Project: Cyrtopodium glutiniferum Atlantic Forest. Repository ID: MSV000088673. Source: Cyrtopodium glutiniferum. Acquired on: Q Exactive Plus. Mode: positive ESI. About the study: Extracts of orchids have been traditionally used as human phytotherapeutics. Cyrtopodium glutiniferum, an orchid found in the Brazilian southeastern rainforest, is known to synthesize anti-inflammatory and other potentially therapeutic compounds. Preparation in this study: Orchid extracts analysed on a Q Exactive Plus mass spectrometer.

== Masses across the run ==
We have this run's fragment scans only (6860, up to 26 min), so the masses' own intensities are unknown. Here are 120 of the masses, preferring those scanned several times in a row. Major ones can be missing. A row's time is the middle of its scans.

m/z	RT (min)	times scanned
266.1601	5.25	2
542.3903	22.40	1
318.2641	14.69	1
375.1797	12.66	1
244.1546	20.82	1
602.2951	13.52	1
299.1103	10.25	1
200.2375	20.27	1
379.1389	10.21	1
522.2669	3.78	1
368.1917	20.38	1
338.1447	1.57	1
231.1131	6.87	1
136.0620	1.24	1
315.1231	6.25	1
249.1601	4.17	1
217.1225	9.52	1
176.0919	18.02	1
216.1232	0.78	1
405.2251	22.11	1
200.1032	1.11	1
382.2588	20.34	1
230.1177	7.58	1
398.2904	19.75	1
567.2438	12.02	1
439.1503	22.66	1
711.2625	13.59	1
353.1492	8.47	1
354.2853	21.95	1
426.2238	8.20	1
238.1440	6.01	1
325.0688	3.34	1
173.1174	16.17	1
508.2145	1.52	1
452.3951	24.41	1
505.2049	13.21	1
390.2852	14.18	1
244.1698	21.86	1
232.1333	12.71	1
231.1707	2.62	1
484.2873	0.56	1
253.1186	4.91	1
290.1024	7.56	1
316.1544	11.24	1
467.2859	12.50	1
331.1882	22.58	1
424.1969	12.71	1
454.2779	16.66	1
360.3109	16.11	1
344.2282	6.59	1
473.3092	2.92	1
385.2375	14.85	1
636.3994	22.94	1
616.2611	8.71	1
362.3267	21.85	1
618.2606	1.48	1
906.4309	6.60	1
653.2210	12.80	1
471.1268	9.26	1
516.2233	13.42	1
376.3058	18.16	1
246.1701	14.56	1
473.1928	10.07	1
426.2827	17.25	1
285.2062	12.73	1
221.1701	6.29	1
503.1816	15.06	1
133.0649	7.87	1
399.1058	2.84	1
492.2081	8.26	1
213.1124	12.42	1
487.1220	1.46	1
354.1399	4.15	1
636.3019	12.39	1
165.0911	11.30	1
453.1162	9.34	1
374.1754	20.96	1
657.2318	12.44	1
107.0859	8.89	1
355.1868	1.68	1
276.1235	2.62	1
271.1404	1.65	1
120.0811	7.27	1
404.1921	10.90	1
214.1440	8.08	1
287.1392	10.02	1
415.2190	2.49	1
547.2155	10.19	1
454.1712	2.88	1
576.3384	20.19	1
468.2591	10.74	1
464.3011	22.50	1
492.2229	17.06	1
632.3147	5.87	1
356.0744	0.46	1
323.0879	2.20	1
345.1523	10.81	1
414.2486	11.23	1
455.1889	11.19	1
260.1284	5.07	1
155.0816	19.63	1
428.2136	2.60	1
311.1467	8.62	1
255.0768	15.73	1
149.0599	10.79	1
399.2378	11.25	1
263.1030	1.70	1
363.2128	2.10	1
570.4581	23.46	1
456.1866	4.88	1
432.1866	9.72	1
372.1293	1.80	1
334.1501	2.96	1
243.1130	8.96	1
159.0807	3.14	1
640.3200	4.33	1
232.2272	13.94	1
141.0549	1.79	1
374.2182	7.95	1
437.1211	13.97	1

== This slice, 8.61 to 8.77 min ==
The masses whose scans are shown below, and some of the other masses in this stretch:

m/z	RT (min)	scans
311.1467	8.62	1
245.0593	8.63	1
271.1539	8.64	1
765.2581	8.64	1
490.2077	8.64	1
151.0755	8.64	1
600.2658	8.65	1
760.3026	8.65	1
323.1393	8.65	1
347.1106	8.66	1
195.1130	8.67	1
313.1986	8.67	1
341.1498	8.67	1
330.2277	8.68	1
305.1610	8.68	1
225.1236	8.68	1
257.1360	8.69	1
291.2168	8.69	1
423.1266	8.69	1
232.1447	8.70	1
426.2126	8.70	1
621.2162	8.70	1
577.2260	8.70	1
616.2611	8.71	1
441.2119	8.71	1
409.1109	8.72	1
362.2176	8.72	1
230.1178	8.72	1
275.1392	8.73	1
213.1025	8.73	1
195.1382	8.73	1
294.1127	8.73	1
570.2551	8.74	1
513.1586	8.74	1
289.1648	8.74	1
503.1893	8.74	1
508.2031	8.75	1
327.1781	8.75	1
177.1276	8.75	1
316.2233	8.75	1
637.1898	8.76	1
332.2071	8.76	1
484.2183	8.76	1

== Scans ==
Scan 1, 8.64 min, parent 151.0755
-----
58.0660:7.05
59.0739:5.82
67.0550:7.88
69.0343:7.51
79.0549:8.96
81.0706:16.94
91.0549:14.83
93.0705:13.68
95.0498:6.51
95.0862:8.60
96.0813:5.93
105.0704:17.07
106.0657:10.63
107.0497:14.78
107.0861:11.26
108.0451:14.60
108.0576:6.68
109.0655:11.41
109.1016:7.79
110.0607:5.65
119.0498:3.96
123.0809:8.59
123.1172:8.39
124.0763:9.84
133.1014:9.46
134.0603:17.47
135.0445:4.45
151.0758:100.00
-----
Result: The ion is C9H11O2+.
Peak formulas, by exact mass: m/z 151.0758 C9H11O2+ (precursor); m/z 135.0445 C8H7O2+ loss of CH4; m/z 123.0809 C8H11O+ loss of CO; m/z 119.0498 C8H7O+ loss of CH4O; m/z 109.0655 C7H9O+ loss of C2H2O; m/z 108.0576 C7H8O+•; m/z 107.0861 C8H11+ loss of CO2; m/z 107.0497 C7H7O+ loss of C2H4O; m/z 105.0704 C8H9+ loss of CH2O2; m/z 95.0862 C7H11+ loss of C2O2; m/z 95.0498 C6H7O+ loss of C3H4O; m/z 93.0705 C7H9+ loss of C2H2O2; m/z 91.0549 C7H7+ loss of C2H4O2; m/z 81.0706 C6H9+ loss of C3H2O2; m/z 79.0549 C6H7+ loss of C3H4O2; m/z 69.0343 C4H5O+ loss of C5H6O; m/z 67.0550 C5H7+ loss of C4H4O2

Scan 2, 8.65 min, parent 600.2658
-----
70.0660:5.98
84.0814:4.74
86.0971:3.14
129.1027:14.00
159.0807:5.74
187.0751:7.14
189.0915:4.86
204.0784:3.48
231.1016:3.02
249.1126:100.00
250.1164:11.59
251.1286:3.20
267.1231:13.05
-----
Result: The ion is C28H42NO13+. Likely class: Lignan glycosides.
Peak formulas, by exact mass: m/z 267.1231 C14H19O5+; m/z 249.1126 C14H17O4+; m/z 189.0915 C12H13O2+; m/z 159.0807 C11H11O+

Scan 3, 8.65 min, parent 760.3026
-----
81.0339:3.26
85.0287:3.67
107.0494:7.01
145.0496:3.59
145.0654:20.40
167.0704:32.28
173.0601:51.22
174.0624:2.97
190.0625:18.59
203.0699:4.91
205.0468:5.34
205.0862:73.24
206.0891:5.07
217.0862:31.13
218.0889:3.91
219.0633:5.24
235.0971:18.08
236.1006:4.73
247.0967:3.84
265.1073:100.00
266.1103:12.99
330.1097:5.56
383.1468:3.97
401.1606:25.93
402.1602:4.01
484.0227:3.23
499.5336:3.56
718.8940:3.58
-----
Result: Eleutheroside E, C34H46O18, [M+NH4]+, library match (level 2). SMILES COc1cc(C2OCC3C(c4cc(OC)c(OC5OC(CO)C(O)C(O)C5O)c(OC)c4)OCC23)cc(OC)c1OC1OC(CO)C(O)C(O)C1O No standard was run, so an isomer is possible. Compound class: Lignan glycosides.
Peak formulas, by exact mass: m/z 401.1606 C22H25O7+; m/z 265.1073 C14H17O5+; m/z 247.0967 C14H15O4+; m/z 235.0971 C13H15O4+; m/z 217.0862 C13H13O3+; m/z 205.0862 C12H13O3+; m/z 190.0625 C11H10O3+•; m/z 173.0601 C11H9O2+; m/z 167.0704 C9H11O3+; m/z 145.0654 C10H9O+; m/z 107.0494 C7H7O+; m/z 85.0287 C4H5O2+; m/z 81.0339 C5H5O+

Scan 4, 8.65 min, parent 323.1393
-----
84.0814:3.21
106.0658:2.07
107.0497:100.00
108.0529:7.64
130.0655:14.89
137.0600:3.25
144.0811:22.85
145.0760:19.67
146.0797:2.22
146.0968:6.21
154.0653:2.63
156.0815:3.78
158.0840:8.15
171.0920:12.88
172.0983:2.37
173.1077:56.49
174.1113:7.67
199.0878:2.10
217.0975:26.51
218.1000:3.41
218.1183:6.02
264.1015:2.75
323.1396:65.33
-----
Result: The ion is C19H19N2O3+.
Peak formulas, by exact mass: m/z 323.1396 C19H19N2O3+ (precursor); m/z 218.1183 C13H16NO2+; m/z 217.0975 C12H13N2O2+; m/z 173.1077 C11H13N2+; m/z 171.0920 C11H11N2+; m/z 146.0968 C10H12N+; m/z 145.0760 C9H9N2+; m/z 144.0811 C10H10N+; m/z 130.0655 C9H8N+; m/z 107.0497 C7H7O+
Candidates for C19H18N2O3 [M+H]+, with the chance of each: O=C(OCc1ccc(O)cc1)C1NCCc2c1[nH]c1ccccc21, p=0.22; O=C(O)C1Cc2c([nH]c3ccccc23)CN1Cc1ccc(O)cc1, p=0.12; none of these, p=0.66

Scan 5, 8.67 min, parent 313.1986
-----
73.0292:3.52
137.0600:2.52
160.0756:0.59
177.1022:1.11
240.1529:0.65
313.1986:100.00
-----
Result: Likely formula C15H30O5 ([M+Na]+, ion C15H30NaO5+). Another ion of the same compound would help confirm this.
Peak formulas, by exact mass: m/z 313.1986 C15H30NaO5+ (precursor); m/z 137.0600 C8H9O2+; m/z 73.0292 C3H5O2+

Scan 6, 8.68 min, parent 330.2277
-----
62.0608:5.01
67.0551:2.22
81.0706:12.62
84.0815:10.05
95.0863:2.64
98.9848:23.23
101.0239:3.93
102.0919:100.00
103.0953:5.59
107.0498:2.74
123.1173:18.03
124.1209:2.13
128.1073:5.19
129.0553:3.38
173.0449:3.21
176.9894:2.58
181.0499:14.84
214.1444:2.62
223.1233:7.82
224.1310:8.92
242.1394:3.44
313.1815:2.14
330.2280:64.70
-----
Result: Likely formula C17H31NO5 ([M+H]+, ion C17H32NO5+).
Peak formulas, by exact mass: m/z 330.2280 C17H32NO5+ (precursor); m/z 181.0499 C9H9O4+; m/z 128.1073 C7H14NO+; m/z 123.1173 C9H15+; m/z 102.0919 C5H12NO+; m/z 84.0815 C5H10N+; m/z 81.0706 C6H9+; m/z 62.0608 C2H8NO+
Candidates for C17H31NO5 [M+H]+, with the chance of each: CCOC(=O)CCC(=O)OC1CC(C)(C)N(CCO)C(C)(C)C1 (in silico), p=0.16; CCOC(=O)CCC(=O)OC(C)N1C(C)(C)CC(O)CC1(C)C, p=0.05; none of these, p=0.79

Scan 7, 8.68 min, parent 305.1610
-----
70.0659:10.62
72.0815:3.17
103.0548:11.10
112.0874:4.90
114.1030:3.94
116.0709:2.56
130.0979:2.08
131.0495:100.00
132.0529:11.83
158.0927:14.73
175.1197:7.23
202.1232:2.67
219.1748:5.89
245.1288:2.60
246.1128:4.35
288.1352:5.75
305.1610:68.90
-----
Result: Tentatively N=C(N)NCCCC(NC(=O)C=Cc1ccccc1)C(=O)O (C15H20N4O3, [M+H]+). Likely class: Carboxylic acids and derivatives.
Peak formulas, by exact mass: m/z 305.1610 C15H21N4O3+ (precursor); m/z 288.1352 C15H18N3O3+ loss of NH3; m/z 246.1128 C14H16NO3+ loss of CH5N3; m/z 175.1197 C6H15N4O2+; m/z 158.0927 C6H12N3O2+; m/z 131.0495 C9H7O+; m/z 112.0874 C5H10N3+; m/z 103.0548 C8H7+; m/z 70.0659 C4H8N+
Candidates for C15H20N4O3 [M+H]+, with the chance of each: N=C(N)NCCCC(NC(=O)C=Cc1ccccc1)C(=O)O, p=0.64; none of these, p=0.36

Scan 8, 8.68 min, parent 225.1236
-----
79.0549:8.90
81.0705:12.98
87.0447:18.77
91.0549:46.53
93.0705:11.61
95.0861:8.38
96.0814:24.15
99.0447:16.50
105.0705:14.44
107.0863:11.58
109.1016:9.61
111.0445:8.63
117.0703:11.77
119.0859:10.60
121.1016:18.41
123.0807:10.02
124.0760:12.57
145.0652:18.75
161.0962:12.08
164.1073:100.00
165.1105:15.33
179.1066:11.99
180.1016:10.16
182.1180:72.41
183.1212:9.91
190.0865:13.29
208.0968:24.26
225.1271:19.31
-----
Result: The ion is C11H17N2O3+.
Peak formulas, by exact mass: m/z 208.0968 C11H14NO3+ loss of NH3; m/z 190.0865 C11H12NO2+ loss of H2O + NH3; m/z 182.1180 C10H16NO2+ loss of HNCO; m/z 164.1073 C10H14NO+ loss of CH3NO2; m/z 145.0652 C10H9O+; m/z 124.0760 C7H10NO+; m/z 123.0807 C8H11O+; m/z 121.1016 C9H13+; m/z 119.0859 C9H11+; m/z 117.0703 C9H9+; m/z 111.0445 C6H7O2+; m/z 109.1016 C8H13+; m/z 107.0863 C8H11+; m/z 105.0705 C8H9+; m/z 99.0447 C5H7O2+; m/z 96.0814 C6H10N+; m/z 95.0861 C7H11+; m/z 93.0705 C7H9+; m/z 91.0549 C7H7+; m/z 87.0447 C4H7O2+; m/z 81.0705 C6H9+; m/z 79.0549 C6H7+

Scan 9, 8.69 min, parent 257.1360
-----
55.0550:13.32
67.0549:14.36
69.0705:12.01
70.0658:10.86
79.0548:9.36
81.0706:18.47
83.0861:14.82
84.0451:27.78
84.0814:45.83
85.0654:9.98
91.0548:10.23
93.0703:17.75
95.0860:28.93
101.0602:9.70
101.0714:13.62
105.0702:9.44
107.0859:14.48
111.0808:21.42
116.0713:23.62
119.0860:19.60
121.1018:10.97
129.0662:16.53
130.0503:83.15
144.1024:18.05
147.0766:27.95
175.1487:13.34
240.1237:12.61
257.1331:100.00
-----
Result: By mass alone: 121.1018 C9H13+, 119.0860 C9H11+, 107.0859 C8H11+, 105.0702 C8H9+, 101.0714 C4H9N2O+, 101.0602 C5H9O2+, 95.0860 C7H11+, 93.0703 C7H9+, 91.0548 C7H7+, 85.0654 C5H9O+, 84.0814 C5H10N+, 84.0451 C4H6NO+, 83.0861 C6H11+, 81.0706 C6H9+, 79.0548 C6H7+, 70.0658 C4H8N+, 69.0705 C5H9+, 67.0549 C5H7+. Commonly read as 84.0814 (lysine or pipecolate immonium), 84.0451 (glutamate or glutamine fragment), though other structures fit.

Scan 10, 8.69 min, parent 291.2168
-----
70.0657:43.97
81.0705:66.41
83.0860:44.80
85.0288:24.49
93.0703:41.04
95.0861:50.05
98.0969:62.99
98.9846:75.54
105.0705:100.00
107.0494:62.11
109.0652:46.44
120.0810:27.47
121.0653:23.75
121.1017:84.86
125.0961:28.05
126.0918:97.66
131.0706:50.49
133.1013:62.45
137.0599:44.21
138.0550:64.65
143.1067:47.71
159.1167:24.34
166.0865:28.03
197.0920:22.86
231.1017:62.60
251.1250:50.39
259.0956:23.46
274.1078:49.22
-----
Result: Appears at about the same time as scan 5, and together they fit one molecule, C15H30O5, as [M+Na]+ there and [M+H]+ here. Going by this scan only: By mass alone: 131.0706 C6H11O3+, 126.0918 C7H12NO+, 120.0810 C8H10N+, 98.0969 C6H12N+, 85.0288 C4H5O2+, 83.0860 C6H11+, 81.0705 C6H9+, 70.0657 C4H8N+. Commonly read as 120.0810 (phenylalanine immonium), 70.0657 (proline immonium), though other structures fit.

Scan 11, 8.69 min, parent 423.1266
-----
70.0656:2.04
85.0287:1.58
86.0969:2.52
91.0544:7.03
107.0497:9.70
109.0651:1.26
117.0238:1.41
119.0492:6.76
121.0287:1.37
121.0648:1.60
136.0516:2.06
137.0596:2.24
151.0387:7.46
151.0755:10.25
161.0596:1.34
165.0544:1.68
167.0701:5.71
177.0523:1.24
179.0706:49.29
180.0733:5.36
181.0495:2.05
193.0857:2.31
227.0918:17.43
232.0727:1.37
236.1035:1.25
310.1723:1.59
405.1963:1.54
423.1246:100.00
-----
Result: By mass alone: 119.0492 C8H7O+, 107.0497 C7H7O+, 91.0544 C7H7+, 86.0969 C5H12N+.

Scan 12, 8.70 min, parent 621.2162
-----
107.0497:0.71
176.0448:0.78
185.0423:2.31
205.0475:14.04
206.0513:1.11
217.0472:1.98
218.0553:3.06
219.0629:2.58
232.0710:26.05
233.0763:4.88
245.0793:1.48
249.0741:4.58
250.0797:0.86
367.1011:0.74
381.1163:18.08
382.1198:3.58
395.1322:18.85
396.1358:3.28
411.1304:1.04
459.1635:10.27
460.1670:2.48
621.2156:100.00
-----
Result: Likely formula C28H38O14 ([M+Na]+, ion C28H38NaO14+). Likely class: Lignan glycosides.
Peak formulas, by exact mass: m/z 621.2156 C28H38NaO14+ (precursor); m/z 459.1635 C22H28NaO9+; m/z 395.1322 C17H24NaO9+; m/z 381.1163 C16H22NaO9+; m/z 249.0741 C11H14NaO5+; m/z 245.0793 C12H14NaO4+; m/z 232.0710 C11H13NaO4+•; m/z 219.0629 C10H12NaO4+; m/z 218.0553 C10H11NaO4+•; m/z 217.0472 C10H10NaO4+; m/z 205.0475 C9H10NaO4+; m/z 185.0423 C6H10NaO5+
Candidates for C28H38O14 [M+Na]+, with the chance of each: COc1cc(C=CCO)cc(OC)c1OC(CO)C(O)c1cc(OC)c(OC2OC(CO)C(O)C(O)C2O)c(OC)c1, p=0.44; COc1cc(C(O)C(COC2OC(CO)C(O)C(O)C2O)Oc2c(OC)cc(CC=CO)cc2OC)cc(OC)c1O, p=0.04; COc1cc(OC(CO)C(O)c2cc(OC)c(OC3OC(CO)C(O)C(O)C3O)c(OC)c2)c(OC)cc1C=CCO, p=0.04; none of these, p=0.48

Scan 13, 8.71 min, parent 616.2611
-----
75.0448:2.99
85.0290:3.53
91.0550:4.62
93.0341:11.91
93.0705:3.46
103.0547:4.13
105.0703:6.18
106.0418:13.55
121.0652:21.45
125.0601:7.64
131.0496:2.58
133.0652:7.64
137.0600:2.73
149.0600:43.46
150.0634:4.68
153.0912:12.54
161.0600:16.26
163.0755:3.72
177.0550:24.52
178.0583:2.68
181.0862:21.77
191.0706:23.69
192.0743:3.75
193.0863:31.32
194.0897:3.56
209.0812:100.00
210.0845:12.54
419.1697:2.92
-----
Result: Appears at about the same time as scan 12, and together they fit one molecule, C28H38O14, as [M+Na]+ there and [M+NH4]+ here. [M+NH4]+ of C28H38O14; a weak lead is COc1cc(C=CCO)cc(OC)c1OC(CO)C(O)c1cc(OC)c(OC2OC(CO)C(O)C(O)C2O)c(OC)c1 or something close to it.
Peak formulas, by exact mass: m/z 209.0812 C11H13O4+; m/z 193.0863 C11H13O3+; m/z 191.0706 C11H11O3+; m/z 181.0862 C10H13O3+; m/z 177.0550 C10H9O3+; m/z 161.0600 C10H9O2+; m/z 153.0912 C9H13O2+; m/z 149.0600 C9H9O2+; m/z 133.0652 C9H9O+; m/z 125.0601 C7H9O2+; m/z 121.0652 C8H9O+; m/z 106.0418 C7H6O+•; m/z 105.0703 C8H9+; m/z 103.0547 C8H7+; m/z 93.0341 C6H5O+; m/z 91.0550 C7H7+

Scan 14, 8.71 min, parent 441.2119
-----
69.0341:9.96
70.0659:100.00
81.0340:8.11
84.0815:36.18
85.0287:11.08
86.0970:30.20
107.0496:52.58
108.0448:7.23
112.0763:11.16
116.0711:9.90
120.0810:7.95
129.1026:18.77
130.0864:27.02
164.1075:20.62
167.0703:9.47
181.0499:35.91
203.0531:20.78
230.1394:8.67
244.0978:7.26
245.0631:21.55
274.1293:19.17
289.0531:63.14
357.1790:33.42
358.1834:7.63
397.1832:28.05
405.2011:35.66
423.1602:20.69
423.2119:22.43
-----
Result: By mass alone: 164.1075 C10H14NO+, 130.0864 C6H12NO2+, 129.1026 C6H13N2O+, 120.0810 C8H10N+, 116.0711 C5H10NO2+, 112.0763 C6H10NO+, 108.0448 C6H6NO+, 107.0496 C7H7O+, 86.0970 C5H12N+, 85.0287 C4H5O2+, 84.0815 C5H10N+, 81.0340 C5H5O+, 69.0341 C4H5O+. Commonly read as 86.0970 (leucine or isoleucine immonium), 84.0815 (lysine or pipecolate immonium), though other structures fit.

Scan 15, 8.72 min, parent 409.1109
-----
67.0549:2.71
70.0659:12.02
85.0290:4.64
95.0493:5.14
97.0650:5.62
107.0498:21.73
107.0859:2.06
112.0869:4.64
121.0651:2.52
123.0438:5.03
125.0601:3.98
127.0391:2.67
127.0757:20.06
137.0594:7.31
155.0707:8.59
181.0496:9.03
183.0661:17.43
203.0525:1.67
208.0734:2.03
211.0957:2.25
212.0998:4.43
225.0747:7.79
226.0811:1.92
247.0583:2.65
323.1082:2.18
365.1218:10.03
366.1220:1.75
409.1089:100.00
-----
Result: Mass differences fit CO2 to 365.1218, C6H10O5 to 247.0583. By mass alone: 155.0707 C8H11O3+, 127.0757 C7H11O2+, 127.0391 C6H7O3+, 125.0601 C7H9O2+, 121.0651 C8H9O+, 107.0859 C8H11+, 107.0498 C7H7O+, 97.0650 C6H9O+, 95.0493 C6H7O+, 85.0290 C4H5O2+, 70.0659 C4H8N+, 67.0549 C5H7+. Commonly read as 70.0659 (proline immonium), though other structures fit.

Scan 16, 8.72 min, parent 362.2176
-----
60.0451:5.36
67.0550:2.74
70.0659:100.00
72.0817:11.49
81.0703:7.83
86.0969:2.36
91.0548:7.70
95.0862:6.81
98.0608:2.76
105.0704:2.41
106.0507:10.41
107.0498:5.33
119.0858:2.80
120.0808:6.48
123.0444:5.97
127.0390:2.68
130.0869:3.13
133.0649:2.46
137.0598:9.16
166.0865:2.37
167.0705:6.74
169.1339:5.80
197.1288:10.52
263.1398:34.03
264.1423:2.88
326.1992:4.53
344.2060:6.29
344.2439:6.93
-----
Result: Best ion formula, uncertain: C17H32NO7+. The call may need more than this one scan.
Peak formulas, by exact mass: m/z 167.0705 C9H11O3+; m/z 137.0598 C8H9O2+; m/z 123.0444 C7H7O2+; m/z 120.0808 C8H10N+; m/z 107.0498 C7H7O+; m/z 106.0507 C3H8NO3+; m/z 95.0862 C7H11+; m/z 91.0548 C7H7+; m/z 81.0703 C6H9+; m/z 72.0817 C4H10N+; m/z 70.0659 C4H8N+; m/z 60.0451 C2H6NO+

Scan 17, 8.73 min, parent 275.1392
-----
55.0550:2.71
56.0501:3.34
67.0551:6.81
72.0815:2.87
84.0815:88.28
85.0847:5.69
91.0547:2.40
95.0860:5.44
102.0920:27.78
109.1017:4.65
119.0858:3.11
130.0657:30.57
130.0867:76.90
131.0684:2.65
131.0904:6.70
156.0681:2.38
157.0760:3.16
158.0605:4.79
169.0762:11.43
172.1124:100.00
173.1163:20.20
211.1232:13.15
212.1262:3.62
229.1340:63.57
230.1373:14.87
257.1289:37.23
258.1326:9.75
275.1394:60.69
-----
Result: Likely formula C15H18N2O3 ([M+H]+, ion C15H19N2O3+).
Peak formulas, by exact mass: m/z 275.1394 C15H19N2O3+ (precursor); m/z 257.1289 C15H17N2O2+ loss of H2O; m/z 229.1340 C14H17N2O+ loss of CH2O2; m/z 211.1232 C14H15N2+ loss of CH2O2 + H2O; m/z 172.1124 C12H14N+; m/z 169.0762 C11H9N2+; m/z 158.0605 C10H8NO+; m/z 130.0867 C6H12NO2+; m/z 130.0657 C9H8N+; m/z 109.1017 C8H13+; m/z 102.0920 C5H12NO+; m/z 95.0860 C7H11+; m/z 84.0815 C5H10N+; m/z 67.0551 C5H7+

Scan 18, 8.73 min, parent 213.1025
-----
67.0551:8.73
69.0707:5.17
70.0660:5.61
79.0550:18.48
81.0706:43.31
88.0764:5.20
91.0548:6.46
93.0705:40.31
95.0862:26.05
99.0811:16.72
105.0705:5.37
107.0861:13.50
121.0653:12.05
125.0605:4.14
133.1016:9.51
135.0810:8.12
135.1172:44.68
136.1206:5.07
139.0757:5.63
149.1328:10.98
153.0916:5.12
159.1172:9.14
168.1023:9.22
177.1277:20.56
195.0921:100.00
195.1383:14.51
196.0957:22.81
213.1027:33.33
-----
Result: Likely formula C13H12N2O ([M+H]+, ion C13H13N2O+).
Peak formulas, by exact mass: m/z 213.1027 C13H13N2O+ (precursor); m/z 195.0921 C13H11N2+ loss of H2O; m/z 135.0810 C9H11O+ loss of C4H2N2; m/z 121.0653 C8H9O+ loss of C5H4N2; m/z 105.0705 C8H9+; m/z 93.0705 C7H9+; m/z 91.0548 C7H7+; m/z 81.0706 C6H9+; m/z 79.0550 C6H7+; m/z 70.0660 C4H8N+; m/z 69.0707 C5H9+; m/z 67.0551 C5H7+
Candidates for C13H12N2O [M+H]+, with the chance of each: Cordysinin C, CC(O)c1nccc2c1[nH]c1ccccc12, p=0.10; 1-(9H-pyrido[3,4-b]indol-3-yl)ethanol, CC(O)c1cc2c(cn1)[nH]c1ccccc12, p=0.07; none of these, p=0.83

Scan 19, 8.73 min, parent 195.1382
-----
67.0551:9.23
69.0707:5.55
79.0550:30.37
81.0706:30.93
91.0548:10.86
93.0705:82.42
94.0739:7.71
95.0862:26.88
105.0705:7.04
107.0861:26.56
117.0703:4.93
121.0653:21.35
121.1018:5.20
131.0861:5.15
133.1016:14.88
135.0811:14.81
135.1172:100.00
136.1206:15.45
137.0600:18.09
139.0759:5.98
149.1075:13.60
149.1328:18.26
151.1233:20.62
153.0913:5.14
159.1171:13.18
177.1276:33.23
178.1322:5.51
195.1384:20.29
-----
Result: The ion is C12H19O2+.
Peak formulas, by exact mass: m/z 195.1384 C12H19O2+ (precursor); m/z 177.1276 C12H17O+ loss of H2O; m/z 159.1171 C12H15+ loss of 2 H2O; m/z 153.0913 C9H13O2+ loss of C3H6; m/z 149.1328 C11H17+ loss of CH2O2; m/z 139.0759 C8H11O2+ loss of C4H8; m/z 137.0600 C8H9O2+ loss of C4H10; m/z 135.1172 C10H15+ loss of C2H4O2; m/z 135.0811 C9H11O+ loss of C3H8O; m/z 133.1016 C10H13+ loss of C2H6O2; m/z 131.0861 C10H11+; m/z 121.1018 C9H13+ loss of C3H6O2; m/z 121.0653 C8H9O+ loss of C4H10O; m/z 117.0703 C9H9+; m/z 107.0861 C8H11+ loss of C4H8O2; m/z 105.0705 C8H9+ loss of C4H10O2; m/z 95.0862 C7H11+; m/z 93.0705 C7H9+; m/z 91.0548 C7H7+; m/z 81.0706 C6H9+; m/z 79.0550 C6H7+; m/z 69.0707 C5H9+; m/z 67.0551 C5H7+

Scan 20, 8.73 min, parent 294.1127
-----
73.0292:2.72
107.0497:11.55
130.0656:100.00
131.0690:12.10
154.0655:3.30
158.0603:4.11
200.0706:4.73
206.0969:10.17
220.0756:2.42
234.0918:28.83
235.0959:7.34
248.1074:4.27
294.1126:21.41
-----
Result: Likely formula C18H15NO3 ([M+H]+, ion C18H16NO3+).
Peak formulas, by exact mass: m/z 294.1126 C18H16NO3+ (precursor); m/z 248.1074 C17H14NO+ loss of CH2O2; m/z 234.0918 C16H12NO+ loss of C2H4O2; m/z 206.0969 C15H12N+ loss of C3H4O3; m/z 200.0706 C12H10NO2+ loss of C6H6O; m/z 158.0603 C10H8NO+; m/z 130.0656 C9H8N+; m/z 107.0497 C7H7O+

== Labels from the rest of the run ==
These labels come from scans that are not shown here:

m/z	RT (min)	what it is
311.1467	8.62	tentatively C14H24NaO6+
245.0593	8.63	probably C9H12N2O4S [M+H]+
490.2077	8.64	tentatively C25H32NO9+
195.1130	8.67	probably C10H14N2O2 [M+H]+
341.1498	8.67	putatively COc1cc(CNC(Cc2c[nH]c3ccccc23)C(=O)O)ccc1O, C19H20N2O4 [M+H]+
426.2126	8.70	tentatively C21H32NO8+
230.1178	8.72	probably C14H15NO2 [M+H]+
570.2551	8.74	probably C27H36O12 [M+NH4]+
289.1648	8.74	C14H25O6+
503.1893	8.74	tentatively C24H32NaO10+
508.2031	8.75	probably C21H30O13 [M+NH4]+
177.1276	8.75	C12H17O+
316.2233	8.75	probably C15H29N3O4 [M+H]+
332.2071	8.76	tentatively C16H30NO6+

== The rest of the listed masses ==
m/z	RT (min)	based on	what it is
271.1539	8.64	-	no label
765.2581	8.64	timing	probably [M+Na]+ of the molecule that gives 760.3026 (putatively Eleutheroside E or an isomer)
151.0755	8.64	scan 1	C9H11O2+
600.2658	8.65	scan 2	C28H42NO13+
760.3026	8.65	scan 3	putatively Eleutheroside E or an isomer, C34H46O18 [M+NH4]+
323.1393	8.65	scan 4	C19H19N2O3+
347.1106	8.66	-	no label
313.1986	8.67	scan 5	probably C15H30O5 [M+Na]+
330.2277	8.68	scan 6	probably C17H31NO5 [M+H]+
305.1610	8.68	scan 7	tentatively N=C(N)NCCCC(NC(=O)C=Cc1ccccc1)C(=O)O, C15H20N4O3 [M+H]+
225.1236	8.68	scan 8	C11H17N2O3+
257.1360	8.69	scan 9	no label
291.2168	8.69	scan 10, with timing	probably [M+H]+ of the molecule that gives 313.1986 (C15H30O5)
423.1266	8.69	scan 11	no label
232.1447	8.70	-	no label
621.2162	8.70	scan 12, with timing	probably [M+Na]+ of the molecule that gives 616.2611 (C28H38O14)
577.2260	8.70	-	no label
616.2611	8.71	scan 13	tentatively COc1cc(C=CCO)cc(OC)c1OC(CO)C(O)c1cc(OC)c(OC2OC(CO)C(O)C(O)C2O)c(OC)c1 or an isomer, C28H38O14 [M+NH4]+
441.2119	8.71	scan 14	no label
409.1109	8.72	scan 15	no label
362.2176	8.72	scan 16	tentatively C17H32NO7+
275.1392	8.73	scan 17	probably C15H18N2O3 [M+H]+
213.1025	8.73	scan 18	probably C13H12N2O [M+H]+
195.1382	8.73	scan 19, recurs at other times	C12H19O2+ (perhaps background, or a peak's tail)
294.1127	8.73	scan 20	probably C18H15NO3 [M+H]+
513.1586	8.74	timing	probably [M+Na]+ of the molecule that gives 508.2031 (C21H30O13)
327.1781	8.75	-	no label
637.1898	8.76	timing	probably [M+K]+ of the molecule that gives 616.2611 (C28H38O14)
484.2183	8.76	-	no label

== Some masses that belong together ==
- At 8.65 min, 2 masses probably come from one molecule, putatively Eleutheroside E or an isomer (C34H46O18): 760.3026 [M+NH4]+ and 765.2581 [M+Na]+.
- At 8.67 min, 2 masses probably come from one molecule, C15H30O5: 313.1986 [M+Na]+ and 291.2168 [M+H]+.
- At 8.71 min, 3 masses probably come from one molecule, tentatively COc1cc(C=CCO)cc(OC)c1OC(CO)C(O)c1cc(OC)c(OC2OC(CO)C(O)C(O)C2O)c(OC)c1 or an isomer (C28H38O14): 616.2611 [M+NH4]+, 621.2162 [M+Na]+ and 637.1898 [M+K]+.
- At 8.75 min, 2 masses probably come from one molecule, C21H30O13: 508.2031 [M+NH4]+ and 513.1586 [M+Na]+.